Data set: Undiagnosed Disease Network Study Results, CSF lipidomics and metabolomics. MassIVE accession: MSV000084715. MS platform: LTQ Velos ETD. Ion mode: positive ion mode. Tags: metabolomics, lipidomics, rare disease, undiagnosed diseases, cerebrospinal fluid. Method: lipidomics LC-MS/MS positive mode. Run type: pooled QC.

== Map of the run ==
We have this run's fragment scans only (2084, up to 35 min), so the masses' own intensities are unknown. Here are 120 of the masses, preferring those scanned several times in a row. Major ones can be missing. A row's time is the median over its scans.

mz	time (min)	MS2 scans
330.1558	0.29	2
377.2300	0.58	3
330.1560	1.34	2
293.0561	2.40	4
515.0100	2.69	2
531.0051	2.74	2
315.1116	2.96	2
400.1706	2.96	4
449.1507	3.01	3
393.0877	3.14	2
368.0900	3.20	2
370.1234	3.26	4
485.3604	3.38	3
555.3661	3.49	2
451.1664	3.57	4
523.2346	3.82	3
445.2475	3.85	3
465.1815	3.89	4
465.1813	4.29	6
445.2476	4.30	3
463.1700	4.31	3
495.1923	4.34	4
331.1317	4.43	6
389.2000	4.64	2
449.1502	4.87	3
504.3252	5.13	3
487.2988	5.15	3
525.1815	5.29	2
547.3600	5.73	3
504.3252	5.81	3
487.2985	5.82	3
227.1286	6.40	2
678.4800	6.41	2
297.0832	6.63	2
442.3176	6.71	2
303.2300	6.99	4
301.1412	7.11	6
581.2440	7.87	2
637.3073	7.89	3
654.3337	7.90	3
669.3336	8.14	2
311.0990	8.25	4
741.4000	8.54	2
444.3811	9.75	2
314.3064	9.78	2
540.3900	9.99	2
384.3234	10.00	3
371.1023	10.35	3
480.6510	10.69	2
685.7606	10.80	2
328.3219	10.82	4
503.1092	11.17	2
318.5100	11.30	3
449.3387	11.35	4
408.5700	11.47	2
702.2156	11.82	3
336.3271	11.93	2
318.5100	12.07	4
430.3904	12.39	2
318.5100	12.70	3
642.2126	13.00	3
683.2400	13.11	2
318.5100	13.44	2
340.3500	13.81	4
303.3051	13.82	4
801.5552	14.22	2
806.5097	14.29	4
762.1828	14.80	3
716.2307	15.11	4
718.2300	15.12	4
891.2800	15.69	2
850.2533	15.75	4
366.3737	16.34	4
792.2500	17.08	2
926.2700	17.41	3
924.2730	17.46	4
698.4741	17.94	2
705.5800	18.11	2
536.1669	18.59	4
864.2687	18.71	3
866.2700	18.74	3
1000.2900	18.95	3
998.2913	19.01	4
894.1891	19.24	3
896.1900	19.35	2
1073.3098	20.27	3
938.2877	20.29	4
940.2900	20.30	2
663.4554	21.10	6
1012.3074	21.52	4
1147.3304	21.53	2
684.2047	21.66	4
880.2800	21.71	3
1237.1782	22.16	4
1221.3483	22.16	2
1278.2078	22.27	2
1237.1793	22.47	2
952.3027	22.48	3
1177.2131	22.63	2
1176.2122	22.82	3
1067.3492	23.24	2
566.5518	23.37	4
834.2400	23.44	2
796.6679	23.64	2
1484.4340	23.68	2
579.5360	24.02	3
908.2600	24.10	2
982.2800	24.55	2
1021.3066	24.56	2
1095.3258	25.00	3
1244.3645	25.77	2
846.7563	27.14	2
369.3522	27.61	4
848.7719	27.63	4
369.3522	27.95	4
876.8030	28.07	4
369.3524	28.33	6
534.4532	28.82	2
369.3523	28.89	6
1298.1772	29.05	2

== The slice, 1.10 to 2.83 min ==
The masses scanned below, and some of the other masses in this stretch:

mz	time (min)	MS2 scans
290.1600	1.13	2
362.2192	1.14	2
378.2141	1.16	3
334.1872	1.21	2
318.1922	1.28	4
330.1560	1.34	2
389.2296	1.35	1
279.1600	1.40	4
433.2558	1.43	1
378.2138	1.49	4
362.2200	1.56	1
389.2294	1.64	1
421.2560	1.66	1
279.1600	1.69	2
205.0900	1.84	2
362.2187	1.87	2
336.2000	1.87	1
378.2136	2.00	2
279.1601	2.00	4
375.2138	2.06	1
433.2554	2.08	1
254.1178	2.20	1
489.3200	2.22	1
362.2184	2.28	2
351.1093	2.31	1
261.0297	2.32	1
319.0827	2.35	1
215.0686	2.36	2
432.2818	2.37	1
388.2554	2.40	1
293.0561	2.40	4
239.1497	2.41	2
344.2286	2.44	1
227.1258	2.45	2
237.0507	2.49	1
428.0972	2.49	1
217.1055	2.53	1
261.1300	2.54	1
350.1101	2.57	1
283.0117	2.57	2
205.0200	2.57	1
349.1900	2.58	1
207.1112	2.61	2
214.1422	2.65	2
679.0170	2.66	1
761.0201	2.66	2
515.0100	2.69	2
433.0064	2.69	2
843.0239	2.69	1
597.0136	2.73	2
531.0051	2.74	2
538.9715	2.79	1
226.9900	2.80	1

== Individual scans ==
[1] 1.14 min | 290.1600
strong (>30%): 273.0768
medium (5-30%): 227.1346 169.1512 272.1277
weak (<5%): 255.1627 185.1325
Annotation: The ion is C13H24NO6+. A better scan would help confirm this. Some main peaks are unassigned, so the spectrum may be mixed.

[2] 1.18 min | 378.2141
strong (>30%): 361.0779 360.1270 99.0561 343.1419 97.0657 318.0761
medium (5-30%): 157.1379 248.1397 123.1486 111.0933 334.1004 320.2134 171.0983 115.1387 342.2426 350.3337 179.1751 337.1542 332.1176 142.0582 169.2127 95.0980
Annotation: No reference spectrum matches. Formula: undetermined. Low-mass fragments fit 99.0561 C4H7N2O+, 97.0657 C6H9O+.

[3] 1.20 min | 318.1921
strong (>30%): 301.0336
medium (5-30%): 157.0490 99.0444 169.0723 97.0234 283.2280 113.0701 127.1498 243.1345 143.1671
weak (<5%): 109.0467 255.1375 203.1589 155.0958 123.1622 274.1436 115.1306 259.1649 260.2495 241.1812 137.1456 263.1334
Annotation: The ion is C15H28NO6+. A better scan would help confirm this. Some main peaks are unassigned, so the spectrum may be mixed.

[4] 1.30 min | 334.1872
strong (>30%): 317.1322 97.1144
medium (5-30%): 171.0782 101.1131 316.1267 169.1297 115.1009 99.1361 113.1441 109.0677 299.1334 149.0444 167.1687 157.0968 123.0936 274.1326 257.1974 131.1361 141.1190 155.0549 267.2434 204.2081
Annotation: Ion formula probably C15H28NO7+. A better scan would help confirm this. Some main peaks are unassigned, so the spectrum may be mixed.

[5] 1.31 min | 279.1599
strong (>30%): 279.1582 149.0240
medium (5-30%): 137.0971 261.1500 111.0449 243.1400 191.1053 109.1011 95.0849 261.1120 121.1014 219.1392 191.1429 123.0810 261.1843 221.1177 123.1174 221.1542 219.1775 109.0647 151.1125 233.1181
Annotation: C16H23O4+; most likely C16H22O4 as [M+H]+. No structure assigned. Confidence 0.81.
Ranked candidates for C16H22O4 [M+H]+: Dibutyl phthalate, CCCCOC(=O)c1ccccc1C(=O)OCCCC: 17%; Octyl hydrogen phthalate, CCCCCCCCOC(=O)c1ccccc1C(=O)O: 3%; none of these: 80%
Fragment ions: 279.1582: C16H23O4+ precursor; 261.1500: C16H21O3+ (H2O lost); 233.1181: C14H17O3+ (C2H6O lost); 221.1542: C14H21O2+ (C2H2O2 lost); 221.1177: C13H17O3+ (C3H6O lost); 219.1392: C14H19O2+ (C2H4O2 lost); 191.1429: C13H19O+ (C3H4O3 lost); 151.1125: C10H15O+; 149.0240: C8H5O3+; 137.0971: C9H13O+; 123.1174: C9H15+; 123.0810: C8H11O+; 121.1014: C9H13+; 111.0449: C6H7O2+; 109.1011: C8H13+; 109.0647: C7H9O+; 95.0849: C7H11+

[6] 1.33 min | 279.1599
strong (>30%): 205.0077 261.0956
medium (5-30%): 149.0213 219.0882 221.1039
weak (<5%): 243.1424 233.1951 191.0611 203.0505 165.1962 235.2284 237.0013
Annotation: The ion is C16H23O4+. A better scan would help confirm this. Some main peaks are unassigned, so the spectrum may be mixed.

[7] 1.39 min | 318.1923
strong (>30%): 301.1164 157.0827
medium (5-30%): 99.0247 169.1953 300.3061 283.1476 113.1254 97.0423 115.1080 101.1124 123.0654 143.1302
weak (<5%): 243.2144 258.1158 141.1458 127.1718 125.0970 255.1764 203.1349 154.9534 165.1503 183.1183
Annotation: The ion is C15H28NO6+. A better scan would help confirm this. Some main peaks are unassigned, so the spectrum may be mixed.

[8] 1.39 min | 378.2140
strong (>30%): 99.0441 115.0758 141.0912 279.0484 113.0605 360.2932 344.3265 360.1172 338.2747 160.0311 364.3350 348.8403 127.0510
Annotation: Ion formula probably C17H32NO8+. A better scan would help confirm this.

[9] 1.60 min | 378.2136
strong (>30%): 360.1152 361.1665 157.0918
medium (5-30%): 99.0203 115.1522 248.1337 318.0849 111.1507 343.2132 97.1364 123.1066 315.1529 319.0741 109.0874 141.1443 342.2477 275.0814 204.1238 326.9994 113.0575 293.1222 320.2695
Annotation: Ion formula probably C17H32NO8+. A better scan would help confirm this. Some main peaks are unassigned, so the spectrum may be mixed.

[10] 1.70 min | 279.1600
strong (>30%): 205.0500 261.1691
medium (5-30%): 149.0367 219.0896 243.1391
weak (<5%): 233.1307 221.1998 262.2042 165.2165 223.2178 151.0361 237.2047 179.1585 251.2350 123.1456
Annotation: The ion is C16H23O4+. A better scan would help confirm this. Some main peaks are unassigned, so the spectrum may be mixed.

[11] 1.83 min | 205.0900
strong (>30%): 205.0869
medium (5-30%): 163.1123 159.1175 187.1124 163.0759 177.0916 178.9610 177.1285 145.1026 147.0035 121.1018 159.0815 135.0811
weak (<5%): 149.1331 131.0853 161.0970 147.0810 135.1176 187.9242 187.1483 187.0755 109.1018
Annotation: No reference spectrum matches. Formula: undetermined. Low-mass fragments fit 131.0853 C10H11+, 109.1018 C8H13+.

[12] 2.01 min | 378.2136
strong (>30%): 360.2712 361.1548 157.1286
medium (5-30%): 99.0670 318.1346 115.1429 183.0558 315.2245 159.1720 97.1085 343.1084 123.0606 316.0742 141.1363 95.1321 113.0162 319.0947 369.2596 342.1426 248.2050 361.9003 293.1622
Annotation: Ion formula probably C17H32NO8+. A better scan would help confirm this. Some main peaks are unassigned, so the spectrum may be mixed.

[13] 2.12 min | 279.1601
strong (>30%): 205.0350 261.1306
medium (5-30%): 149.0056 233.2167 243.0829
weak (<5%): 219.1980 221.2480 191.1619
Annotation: The ion is C16H23O4+. A better scan would help confirm this. Some main peaks are unassigned, so the spectrum may be mixed.

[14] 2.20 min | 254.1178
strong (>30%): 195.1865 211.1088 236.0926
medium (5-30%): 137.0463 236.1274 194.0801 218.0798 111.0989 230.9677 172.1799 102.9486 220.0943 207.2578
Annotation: Ion formula probably C16H16NO2+. A better scan would help confirm this.

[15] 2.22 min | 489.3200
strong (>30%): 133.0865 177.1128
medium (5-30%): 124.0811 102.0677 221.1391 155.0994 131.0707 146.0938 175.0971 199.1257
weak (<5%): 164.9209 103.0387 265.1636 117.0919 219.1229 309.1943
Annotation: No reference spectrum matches. Formula: undetermined. Low-mass fragments fit 133.0865 C6H13O3+, 131.0707 C6H11O3+.

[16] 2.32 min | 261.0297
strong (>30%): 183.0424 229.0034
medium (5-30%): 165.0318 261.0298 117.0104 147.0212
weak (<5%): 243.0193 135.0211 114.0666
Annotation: Reads as metal adduct ion. Confidence 0.72.

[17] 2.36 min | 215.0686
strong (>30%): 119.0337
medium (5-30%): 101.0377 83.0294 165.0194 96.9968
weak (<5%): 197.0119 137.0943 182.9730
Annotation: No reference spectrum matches. Ranked ion formulas (unconfirmed): C6H16O6P+, score 0.28.

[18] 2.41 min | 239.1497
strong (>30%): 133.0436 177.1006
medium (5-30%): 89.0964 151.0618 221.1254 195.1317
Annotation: The ion is C10H23O6+. A better scan would help confirm this. Some main peaks are unassigned, so the spectrum may be mixed.

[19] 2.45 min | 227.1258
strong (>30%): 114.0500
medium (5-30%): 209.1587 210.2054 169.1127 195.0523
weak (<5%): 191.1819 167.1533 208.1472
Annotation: Ion formula probably C8H15N6O2+. This ion alone may not settle the call. Some main peaks are unassigned, so the spectrum may be mixed.

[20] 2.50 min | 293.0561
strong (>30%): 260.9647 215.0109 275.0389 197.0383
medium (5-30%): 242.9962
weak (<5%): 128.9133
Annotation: Ion formula probably C7H19O8P2+. This ion alone may not settle the call. Some main peaks are unassigned, so the spectrum may be mixed.

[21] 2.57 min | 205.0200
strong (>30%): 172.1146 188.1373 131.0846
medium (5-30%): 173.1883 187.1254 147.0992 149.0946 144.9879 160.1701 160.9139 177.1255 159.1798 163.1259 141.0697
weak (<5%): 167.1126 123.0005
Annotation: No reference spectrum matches. Formula: undetermined.

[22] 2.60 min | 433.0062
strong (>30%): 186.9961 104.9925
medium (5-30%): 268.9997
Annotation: Reads as salt cluster ion (C10H15O10Na6+). Confidence 0.87.

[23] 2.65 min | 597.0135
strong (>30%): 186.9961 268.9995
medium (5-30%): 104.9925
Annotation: Reads as salt cluster ion (C14H21O14Na8+). Confidence 0.94.

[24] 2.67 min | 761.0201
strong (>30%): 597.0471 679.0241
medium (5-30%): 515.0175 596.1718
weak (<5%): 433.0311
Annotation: Reads as salt cluster ion (C18H27O18Na10+). A better scan would help confirm this. Confidence 0.84.

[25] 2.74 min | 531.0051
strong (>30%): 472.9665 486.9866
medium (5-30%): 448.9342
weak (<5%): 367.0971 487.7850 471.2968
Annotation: Reads as inorganic or metal-containing ion. A better scan would help confirm this. Confidence 0.78.

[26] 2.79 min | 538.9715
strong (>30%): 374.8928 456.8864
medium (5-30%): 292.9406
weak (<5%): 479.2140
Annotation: Reads as inorganic or metal-containing ion. A better scan would help confirm this. Confidence 0.78.

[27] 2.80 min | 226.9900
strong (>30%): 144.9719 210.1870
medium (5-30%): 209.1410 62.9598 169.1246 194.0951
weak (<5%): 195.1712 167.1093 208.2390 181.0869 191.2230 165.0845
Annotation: Reads as salt cluster ion (C4H7O5Na4+). A better scan would help confirm this. Confidence 0.90.

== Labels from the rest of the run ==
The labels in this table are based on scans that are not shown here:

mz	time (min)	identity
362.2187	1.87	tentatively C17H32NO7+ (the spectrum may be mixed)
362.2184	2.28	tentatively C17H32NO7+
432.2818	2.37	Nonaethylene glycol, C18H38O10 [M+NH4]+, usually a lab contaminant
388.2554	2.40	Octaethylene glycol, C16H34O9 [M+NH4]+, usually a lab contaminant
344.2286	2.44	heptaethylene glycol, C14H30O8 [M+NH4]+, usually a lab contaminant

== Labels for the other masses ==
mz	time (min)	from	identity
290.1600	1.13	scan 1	probably C13H24NO6+ (the spectrum may be mixed)
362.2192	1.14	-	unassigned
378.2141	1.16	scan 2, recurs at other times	unassigned (perhaps background, or a peak's tail)
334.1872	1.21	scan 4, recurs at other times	tentatively C15H28NO7+ (the spectrum may be mixed) (perhaps background, or a peak's tail)
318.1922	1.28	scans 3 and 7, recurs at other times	probably C15H28NO6+ (the spectrum may be mixed) (perhaps background, or a peak's tail)
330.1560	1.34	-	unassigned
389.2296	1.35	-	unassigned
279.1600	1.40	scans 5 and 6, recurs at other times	probably C16H22O4 [M+H]+ (perhaps background, or a peak's tail)
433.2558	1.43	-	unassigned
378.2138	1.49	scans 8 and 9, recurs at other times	tentatively C17H32NO8+ (perhaps background, or a peak's tail)
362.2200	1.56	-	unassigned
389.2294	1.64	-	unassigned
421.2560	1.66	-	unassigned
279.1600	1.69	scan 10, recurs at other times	probably C16H23O4+ (the spectrum may be mixed) (perhaps background, or a peak's tail)
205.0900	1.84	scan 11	unassigned
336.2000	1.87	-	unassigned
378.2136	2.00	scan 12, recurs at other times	tentatively C17H32NO8+ (the spectrum may be mixed) (perhaps background, or a peak's tail)
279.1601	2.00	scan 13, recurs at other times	probably C16H23O4+ (the spectrum may be mixed) (perhaps background, or a peak's tail)
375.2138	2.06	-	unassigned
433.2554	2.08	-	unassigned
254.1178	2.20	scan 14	tentatively C16H16NO2+
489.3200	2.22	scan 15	unassigned
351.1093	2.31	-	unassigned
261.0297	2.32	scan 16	probably a metal adduct ion
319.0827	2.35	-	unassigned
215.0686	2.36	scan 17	unassigned
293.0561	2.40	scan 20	tentatively C7H19O8P2+ (the spectrum may be mixed)
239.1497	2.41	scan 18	probably C10H23O6+ (the spectrum may be mixed)
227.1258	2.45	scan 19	tentatively C8H15N6O2+ (the spectrum may be mixed)
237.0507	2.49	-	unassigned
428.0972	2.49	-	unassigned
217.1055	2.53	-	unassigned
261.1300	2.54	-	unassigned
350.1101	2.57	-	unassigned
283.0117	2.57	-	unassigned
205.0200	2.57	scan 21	unassigned
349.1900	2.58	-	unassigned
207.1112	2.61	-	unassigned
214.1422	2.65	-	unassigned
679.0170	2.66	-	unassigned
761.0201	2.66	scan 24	probably a salt cluster ion
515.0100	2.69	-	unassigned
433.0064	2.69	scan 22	probably a salt cluster ion
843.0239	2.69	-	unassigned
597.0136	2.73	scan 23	probably a salt cluster ion
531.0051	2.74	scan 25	probably an inorganic or metal-containing ion
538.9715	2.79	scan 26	probably an inorganic or metal-containing ion
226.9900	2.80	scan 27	probably a salt cluster ion